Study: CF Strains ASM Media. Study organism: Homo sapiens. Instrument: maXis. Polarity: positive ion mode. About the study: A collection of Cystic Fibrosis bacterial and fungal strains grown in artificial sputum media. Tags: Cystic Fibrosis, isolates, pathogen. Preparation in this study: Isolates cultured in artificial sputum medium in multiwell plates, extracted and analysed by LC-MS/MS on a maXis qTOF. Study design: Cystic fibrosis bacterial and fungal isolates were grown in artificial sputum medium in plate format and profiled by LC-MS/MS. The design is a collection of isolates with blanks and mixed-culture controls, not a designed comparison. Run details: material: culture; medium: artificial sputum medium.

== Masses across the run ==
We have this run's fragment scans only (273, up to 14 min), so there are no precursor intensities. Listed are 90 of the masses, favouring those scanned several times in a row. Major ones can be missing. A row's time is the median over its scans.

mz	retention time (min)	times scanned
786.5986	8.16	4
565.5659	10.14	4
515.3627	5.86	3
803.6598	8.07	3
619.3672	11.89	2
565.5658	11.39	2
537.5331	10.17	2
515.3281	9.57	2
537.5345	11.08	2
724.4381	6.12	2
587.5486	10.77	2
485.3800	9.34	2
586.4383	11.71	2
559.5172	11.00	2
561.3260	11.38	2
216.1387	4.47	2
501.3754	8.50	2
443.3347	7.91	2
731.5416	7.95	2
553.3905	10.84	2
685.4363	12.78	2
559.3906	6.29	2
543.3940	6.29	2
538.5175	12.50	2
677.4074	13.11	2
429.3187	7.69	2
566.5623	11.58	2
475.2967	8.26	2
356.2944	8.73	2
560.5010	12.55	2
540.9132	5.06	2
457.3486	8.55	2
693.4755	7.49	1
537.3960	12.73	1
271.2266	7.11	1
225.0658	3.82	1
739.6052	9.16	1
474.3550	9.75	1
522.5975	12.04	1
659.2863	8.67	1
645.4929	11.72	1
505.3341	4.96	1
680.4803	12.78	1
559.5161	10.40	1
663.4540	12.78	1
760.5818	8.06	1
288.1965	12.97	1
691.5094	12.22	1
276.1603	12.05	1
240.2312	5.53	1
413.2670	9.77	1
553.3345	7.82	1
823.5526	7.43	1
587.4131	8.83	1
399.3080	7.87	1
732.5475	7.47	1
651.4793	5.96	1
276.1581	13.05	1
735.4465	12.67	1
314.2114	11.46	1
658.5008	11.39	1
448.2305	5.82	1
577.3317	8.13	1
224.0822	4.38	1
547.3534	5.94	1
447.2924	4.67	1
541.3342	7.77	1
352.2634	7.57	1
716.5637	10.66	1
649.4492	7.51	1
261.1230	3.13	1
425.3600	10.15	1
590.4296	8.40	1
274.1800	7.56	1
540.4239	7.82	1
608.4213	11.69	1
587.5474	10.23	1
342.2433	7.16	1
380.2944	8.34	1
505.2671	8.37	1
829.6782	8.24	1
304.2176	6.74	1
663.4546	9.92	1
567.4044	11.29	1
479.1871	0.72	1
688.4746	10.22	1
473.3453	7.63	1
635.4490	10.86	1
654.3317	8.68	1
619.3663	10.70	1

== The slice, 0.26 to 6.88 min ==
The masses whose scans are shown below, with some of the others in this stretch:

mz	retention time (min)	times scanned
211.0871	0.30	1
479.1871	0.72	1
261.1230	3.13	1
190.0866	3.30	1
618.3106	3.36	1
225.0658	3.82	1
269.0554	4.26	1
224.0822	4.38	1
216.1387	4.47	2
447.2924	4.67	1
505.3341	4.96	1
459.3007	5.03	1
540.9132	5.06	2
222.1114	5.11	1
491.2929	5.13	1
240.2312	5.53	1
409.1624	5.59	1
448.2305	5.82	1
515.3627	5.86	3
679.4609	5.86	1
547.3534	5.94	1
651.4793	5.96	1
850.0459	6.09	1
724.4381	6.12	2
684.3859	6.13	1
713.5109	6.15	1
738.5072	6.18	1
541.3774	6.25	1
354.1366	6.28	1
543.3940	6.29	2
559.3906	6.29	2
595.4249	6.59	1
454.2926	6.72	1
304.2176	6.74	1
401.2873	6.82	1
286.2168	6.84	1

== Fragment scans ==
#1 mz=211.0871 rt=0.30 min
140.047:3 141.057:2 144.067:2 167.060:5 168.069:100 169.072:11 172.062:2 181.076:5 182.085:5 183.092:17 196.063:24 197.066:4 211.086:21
Putatively Pyocyanin (C13H10N2O, [M+H]+): Cn1c2cccc(=O)c-2nc2ccccc21 Alternative with the same formula: 2-Methoxyphenazine (COc1ccc2nc3ccccc3nc2c1).
Peaks: 211.086 C13H11N2O+ (precursor) | 183.092 C12H11N2+ (CO lost) | 181.076 C12H9N2+ (CH2O lost) | 167.060 C11H7N2+ (C2H4O lost)

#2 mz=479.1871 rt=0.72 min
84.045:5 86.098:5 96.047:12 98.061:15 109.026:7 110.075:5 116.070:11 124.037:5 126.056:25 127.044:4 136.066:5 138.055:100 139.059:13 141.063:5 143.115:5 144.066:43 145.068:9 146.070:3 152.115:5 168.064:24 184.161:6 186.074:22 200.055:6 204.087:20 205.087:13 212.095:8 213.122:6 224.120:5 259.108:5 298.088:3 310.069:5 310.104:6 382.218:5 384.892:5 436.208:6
Likely (NAG)(NAM)-None, CC(=O)NC1C(OC2C(CO)OC(O)C(NC(C)=O)C2OC(C)C(=O)O)OC(CO)C(O)C1O or a close isomer (C19H32N2O13, [M+H-H2O]+). Estimated probability 0.77. Likely class: Organooxygen compounds.
Candidates, with the chance of each: (NAG)(NAM)-None, CC(=O)NC1C(OC2C(CO)OC(O)C(NC(C)=O)C2OC(C)C(=O)O)OC(CO)C(O)C1O as [M+H-H2O]+: 0.46 | (NAG)(anNAM)-None, CC(=O)NC1C(OC2C3COC(O3)C(NC(C)=O)C2OC(C)C(=O)O)OC(CO)C(O)C1O as [M+H]+: 0.07 | beta-MurNAc-(1->4)-GlcpNAc, CC(=O)NC1C(O)OC(CO)C(OC2OC(CO)C(O)C(OC(C)C(=O)O)C2NC(C)=O)C1O as [M+H-H2O]+: 0.07 | CC(=O)NC1C(OC(=O)C(C)OC2C(O)C(CO)OC(O)C2NC(C)=O)OC(CO)C(O)C1O as [M+H-H2O]+: 0.03 | other: 0.37
Peaks: 259.108 C14H15N2O3+ | 213.122 C10H17N2O3+ | 205.087 C12H13O3+ | 204.087 C8H14NO5+ | 200.055 C8H10NO5+ | 168.064 C8H10NO3+ | 144.066 C6H10NO3+ | 138.055 C7H8NO2+ | 126.056 C6H8NO2+ | 116.070 C5H10NO2+ | 98.061 C5H8NO+ | 86.098 C5H12N+ | 84.045 C4H6NO+

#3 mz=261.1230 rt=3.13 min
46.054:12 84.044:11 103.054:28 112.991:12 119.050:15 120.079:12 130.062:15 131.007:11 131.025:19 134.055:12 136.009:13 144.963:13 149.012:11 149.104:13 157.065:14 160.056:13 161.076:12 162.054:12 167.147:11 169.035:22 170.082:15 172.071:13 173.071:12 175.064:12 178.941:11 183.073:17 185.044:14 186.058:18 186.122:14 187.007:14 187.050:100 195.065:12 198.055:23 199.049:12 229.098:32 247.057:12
Tentative composition C14H17N2O3+. Estimated probability 0.66.
Peaks: 229.098 C13H13N2O2+ (CH4O lost) | 199.049 C11H7N2O2+ | 198.055 C12H8NO2+ | 187.050 C10H7N2O2+ (C4H10O lost) | 173.071 C10H9N2O+ (C4H8O2 lost) | 170.082 C8H12NO3+ (C6H5N lost) | 162.054 C9H8NO2+ (C5H9NO lost) | 157.065 C11H9O+ | 119.050 C8H7O+ | 103.054 C8H7+ | 84.044 C4H6NO+

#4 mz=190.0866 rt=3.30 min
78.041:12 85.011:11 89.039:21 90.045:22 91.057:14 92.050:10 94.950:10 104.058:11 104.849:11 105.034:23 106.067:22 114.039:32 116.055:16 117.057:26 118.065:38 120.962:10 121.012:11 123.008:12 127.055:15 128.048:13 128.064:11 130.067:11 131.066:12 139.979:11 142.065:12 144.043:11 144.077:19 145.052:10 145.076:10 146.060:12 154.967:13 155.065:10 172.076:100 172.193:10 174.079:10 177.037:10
C11H12NO2+; most likely C11H11NO2 as [M+H]+. No structure assigned.

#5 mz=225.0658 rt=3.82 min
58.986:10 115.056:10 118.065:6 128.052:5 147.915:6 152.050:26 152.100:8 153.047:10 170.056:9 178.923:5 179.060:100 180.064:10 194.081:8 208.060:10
Tentatively phenazine-1-carboxylic acid, O=C(O)c1cccc2nc3ccccc3nc12 (C13H8N2O2, [M+H]+). A better scan would help confirm this. Estimated probability 0.52.
Candidates for C13H8N2O2 [M+H]+, with the chance of each: phenazine-1-carboxylic acid, O=C(O)c1cccc2nc3ccccc3nc12: 0.52 | other: 0.48
Peaks: 179.060 C12H7N2+ (CH2O2 lost) | 152.050 C11H6N+ (C2H3NO2 lost)

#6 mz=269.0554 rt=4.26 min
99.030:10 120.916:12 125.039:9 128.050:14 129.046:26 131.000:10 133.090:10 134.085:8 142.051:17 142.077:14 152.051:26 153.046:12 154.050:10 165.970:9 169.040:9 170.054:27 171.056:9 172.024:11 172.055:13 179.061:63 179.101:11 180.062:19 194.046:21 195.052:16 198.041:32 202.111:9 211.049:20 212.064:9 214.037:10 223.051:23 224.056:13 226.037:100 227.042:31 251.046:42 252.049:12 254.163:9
Likely Phenazine-1,6-dicarboxylic acid, O=C(O)c1cccc2nc3c(C(=O)O)cccc3nc12 (C14H8N2O4, [M+H]+). Estimated probability 0.76.
Candidates for C14H8N2O4 [M+H]+, with the chance of each: Phenazine-1,6-dicarboxylic acid, O=C(O)c1cccc2nc3c(C(=O)O)cccc3nc12: 0.76 | phenazine-1,9-dicarboxylic acid, O=C(O)c1cccc2nc3cccc(C(=O)O)c3nc12: 0.05 | other: 0.19
Peaks: 223.051 C13H7N2O2+ (CH2O2 lost) | 211.049 C12H7N2O2+ (C2H2O2 lost) | 179.061 C12H7N2+ (C2H2O4 lost) | 152.051 C11H6N+ | 129.046 C8H5N2+ | 128.050 C9H6N+

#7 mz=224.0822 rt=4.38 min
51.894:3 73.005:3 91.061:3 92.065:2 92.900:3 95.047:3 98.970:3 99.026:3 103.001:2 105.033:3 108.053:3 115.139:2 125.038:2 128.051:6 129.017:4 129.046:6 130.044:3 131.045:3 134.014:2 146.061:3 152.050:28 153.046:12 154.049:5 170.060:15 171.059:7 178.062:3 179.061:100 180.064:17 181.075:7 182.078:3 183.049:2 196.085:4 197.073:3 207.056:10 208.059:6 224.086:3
Formula C13H9N3O, ion [M+H]+. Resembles phenazine-1-carboxamide (NC(=O)c1cccc2nc3ccccc3nc12) but not peak for peak; possibly an isomer.
Peaks: 207.056 C13H7N2O+ (NH3 lost) | 197.073 C12H9N2O+ (HCN lost) | 179.061 C12H7N2+ (CH3NO lost) | 170.060 C11H8NO+ (C2H2N2 lost) | 152.050 C11H6N+ (C2H4N2O lost) | 146.061 C9H8NO+ (C4H2N2 lost) | 129.046 C8H5N2+ (C5H5NO lost) | 128.051 C9H6N+ (C4H4N2O lost)

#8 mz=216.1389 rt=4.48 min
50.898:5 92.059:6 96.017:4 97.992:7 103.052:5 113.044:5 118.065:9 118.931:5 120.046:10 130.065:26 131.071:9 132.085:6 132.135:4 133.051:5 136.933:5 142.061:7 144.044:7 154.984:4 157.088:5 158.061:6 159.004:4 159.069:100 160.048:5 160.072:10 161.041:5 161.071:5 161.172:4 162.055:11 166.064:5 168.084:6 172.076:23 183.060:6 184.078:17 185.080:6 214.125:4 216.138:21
C14H18NO+; most likely C14H17NO as [M+H]+. No structure assigned. Estimated probability 0.98.
Candidates for C14H17NO [M+H]+, with the chance of each: Pseudane V, CCCCCc1cc(=O)c2ccccc2[nH]1: 0.22 | 2-isopentylquinoline-4-one, CC(C)CCc1cc(=O)c2ccccc2[nH]1: 0.05 | other: 0.73
Peaks: 216.138 C14H18NO+ (precursor) | 172.076 C11H10NO+ (C3H8 lost) | 158.061 C10H8NO+ (C4H10 lost) | 144.044 C9H6NO+ (C5H12 lost) | 130.065 C9H8N+ (C5H10O lost) | 118.065 C8H8N+ (C6H10O lost)

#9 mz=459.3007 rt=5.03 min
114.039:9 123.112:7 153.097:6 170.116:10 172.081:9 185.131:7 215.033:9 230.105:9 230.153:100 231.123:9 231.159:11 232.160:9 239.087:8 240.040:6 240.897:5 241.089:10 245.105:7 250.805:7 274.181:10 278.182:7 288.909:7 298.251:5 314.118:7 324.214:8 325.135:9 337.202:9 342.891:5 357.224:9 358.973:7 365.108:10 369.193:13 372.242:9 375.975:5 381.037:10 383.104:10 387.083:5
Tentative composition C30H39N2O2+. Estimated probability 0.53.
Peaks: 357.224 C26H29O+ | 298.251 C21H32N+ | 274.181 C17H24NO2+ | 245.105 C17H13N2+ | 239.087 C19H11+ | 230.153 C15H20NO+ | 185.131 C14H17+

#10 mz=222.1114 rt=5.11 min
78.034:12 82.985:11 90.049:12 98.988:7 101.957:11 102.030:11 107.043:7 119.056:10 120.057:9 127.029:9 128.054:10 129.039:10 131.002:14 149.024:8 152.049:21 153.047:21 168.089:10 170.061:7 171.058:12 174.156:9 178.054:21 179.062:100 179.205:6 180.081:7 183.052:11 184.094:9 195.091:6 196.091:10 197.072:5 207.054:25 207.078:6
Tentative composition C12H16NO3+. A better scan would help confirm this. Much of the strong signal is not assigned to this ion.

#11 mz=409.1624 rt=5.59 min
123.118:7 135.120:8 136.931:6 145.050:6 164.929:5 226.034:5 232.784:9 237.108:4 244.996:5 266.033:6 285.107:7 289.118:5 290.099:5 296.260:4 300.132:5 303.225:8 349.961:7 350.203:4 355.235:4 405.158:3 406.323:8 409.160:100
Tentative composition C22H26NaO6+. A better scan would help confirm this.

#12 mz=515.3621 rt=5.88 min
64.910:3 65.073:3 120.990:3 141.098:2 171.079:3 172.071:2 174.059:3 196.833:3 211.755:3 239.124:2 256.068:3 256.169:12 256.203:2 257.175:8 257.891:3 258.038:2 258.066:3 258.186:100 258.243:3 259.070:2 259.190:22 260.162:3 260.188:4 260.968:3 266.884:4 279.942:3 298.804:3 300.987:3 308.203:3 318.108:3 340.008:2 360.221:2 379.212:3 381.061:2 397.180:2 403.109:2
Composition C34H47N2O2+; not identified further. A better scan would help confirm this. Estimated probability 0.96.
Peaks: 258.186 C17H24NO+ | 256.169 C17H22NO+

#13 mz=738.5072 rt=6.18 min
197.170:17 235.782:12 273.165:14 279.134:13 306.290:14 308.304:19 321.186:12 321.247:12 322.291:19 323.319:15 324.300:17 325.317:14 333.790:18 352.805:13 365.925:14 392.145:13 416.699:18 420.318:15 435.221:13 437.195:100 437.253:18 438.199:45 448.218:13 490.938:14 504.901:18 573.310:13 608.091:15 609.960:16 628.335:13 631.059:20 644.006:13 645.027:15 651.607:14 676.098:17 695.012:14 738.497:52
Tentative composition C41H73NO8P+. A better scan would help confirm this.

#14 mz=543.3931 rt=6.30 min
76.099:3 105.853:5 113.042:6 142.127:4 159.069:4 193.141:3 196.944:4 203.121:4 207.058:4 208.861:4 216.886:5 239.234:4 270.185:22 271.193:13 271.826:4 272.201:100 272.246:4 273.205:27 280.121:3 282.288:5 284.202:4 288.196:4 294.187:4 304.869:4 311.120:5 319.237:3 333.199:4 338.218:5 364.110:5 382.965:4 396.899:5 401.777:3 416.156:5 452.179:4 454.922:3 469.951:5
Tentative composition C36H51N2O2+. A better scan would help confirm this. Estimated probability 0.76.
Peaks: 294.187 C20H24NO+ | 288.196 C18H26NO2+ | 284.202 C19H26NO+ | 272.201 C18H26NO+ | 270.185 C18H24NO+

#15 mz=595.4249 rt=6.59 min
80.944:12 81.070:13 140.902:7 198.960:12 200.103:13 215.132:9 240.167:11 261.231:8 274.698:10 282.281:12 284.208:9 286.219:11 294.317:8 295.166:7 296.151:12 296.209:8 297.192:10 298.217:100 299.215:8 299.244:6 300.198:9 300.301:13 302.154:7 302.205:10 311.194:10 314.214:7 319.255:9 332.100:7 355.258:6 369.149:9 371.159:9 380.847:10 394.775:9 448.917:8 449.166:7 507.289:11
Tentative composition C40H55N2O2+. A better scan would help confirm this. Estimated probability 0.79.
Peaks: 314.214 C20H28NO2+ | 302.154 C21H20NO+ | 300.198 C19H26NO2+ | 298.217 C20H28NO+ | 294.317 C20H40N+ | 286.219 C19H28NO+ | 282.281 C18H36NO+ | 261.231 C17H29N2+ | 81.070 C6H9+

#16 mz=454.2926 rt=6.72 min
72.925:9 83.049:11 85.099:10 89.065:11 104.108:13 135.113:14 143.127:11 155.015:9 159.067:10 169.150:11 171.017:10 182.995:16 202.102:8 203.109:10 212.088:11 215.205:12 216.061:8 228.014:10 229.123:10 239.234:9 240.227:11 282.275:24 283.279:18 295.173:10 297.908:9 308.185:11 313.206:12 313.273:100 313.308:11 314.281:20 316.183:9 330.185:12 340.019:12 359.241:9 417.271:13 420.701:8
Lipid: LPE 16:0 (C21H44NO7P, [M+H]+). Branching and the place of the chain on the backbone are not determined.
Peaks: 313.308 C20H41O2+ | 313.273 C19H37O3+ | 229.123 C15H17O2+ | 83.049 C5H7O+

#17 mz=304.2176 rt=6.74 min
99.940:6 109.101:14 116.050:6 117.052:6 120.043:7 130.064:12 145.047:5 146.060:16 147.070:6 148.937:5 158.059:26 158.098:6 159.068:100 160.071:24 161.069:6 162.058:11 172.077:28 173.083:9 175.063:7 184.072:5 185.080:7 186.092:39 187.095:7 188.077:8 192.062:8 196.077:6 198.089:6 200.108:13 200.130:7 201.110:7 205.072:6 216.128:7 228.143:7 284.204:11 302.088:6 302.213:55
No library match. No confident formula. By mass alone: 109.101 C8H13+.

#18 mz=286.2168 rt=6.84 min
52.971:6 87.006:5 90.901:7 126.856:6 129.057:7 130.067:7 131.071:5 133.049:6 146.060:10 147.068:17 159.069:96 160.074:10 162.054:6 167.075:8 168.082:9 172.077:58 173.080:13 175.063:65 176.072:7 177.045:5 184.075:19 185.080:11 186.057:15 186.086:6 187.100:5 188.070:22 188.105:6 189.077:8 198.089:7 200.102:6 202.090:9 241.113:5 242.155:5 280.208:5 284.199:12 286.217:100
C19H28NO+; most likely C19H27NO as [M+H]+. No structure assigned. Estimated probability 0.94. Likely class: Quinolines and derivatives.
Candidates for C19H27NO [M+H]+, with the chance of each: 2-Decyl-1H-quinolin-4-one, CCCCCCCCCCc1cc(=O)c2ccccc2[nH]1: 0.44 | other: 0.56
Peaks: 286.217 C19H28NO+ (precursor) | 242.155 C16H20NO+ (C3H8 lost) | 172.077 C11H10NO+ | 146.060 C9H8NO+

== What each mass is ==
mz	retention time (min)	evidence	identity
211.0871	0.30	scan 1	putatively Pyocyanin or an isomer, C13H10N2O [M+H]+
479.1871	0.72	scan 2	likely (NAG)(NAM)-None or an isomer, C19H32N2O13 [M+H-H2O]+
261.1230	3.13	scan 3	tentatively C14H17N2O3+
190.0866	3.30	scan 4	probably C11H11NO2 [M+H]+
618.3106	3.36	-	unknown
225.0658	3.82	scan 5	tentatively phenazine-1-carboxylic acid, C13H8N2O2 [M+H]+
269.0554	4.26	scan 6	likely Phenazine-1,6-dicarboxylic acid, C14H8N2O4 [M+H]+
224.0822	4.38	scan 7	tentatively phenazine-1-carboxamide or an isomer, C13H9N3O [M+H]+
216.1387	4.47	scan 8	probably C14H17NO [M+H]+
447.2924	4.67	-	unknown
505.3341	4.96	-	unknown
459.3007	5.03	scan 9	tentatively C30H39N2O2+
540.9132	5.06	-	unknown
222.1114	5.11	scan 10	tentatively C12H16NO3+ (the spectrum may be mixed)
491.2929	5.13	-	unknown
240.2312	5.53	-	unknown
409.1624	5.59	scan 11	tentatively C22H26NaO6+
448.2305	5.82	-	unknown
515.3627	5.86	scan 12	probably C34H47N2O2+
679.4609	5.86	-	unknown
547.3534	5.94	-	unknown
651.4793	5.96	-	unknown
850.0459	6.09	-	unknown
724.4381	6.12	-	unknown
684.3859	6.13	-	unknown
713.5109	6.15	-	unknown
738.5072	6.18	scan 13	tentatively C41H73NO8P+
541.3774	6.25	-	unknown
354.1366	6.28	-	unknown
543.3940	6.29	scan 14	tentatively C36H51N2O2+
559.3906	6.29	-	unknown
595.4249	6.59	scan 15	tentatively C40H55N2O2+
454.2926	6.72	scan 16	LPE 16:0, C21H44NO7P [M+H]+
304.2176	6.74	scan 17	unknown
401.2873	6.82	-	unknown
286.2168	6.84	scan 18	probably C19H27NO [M+H]+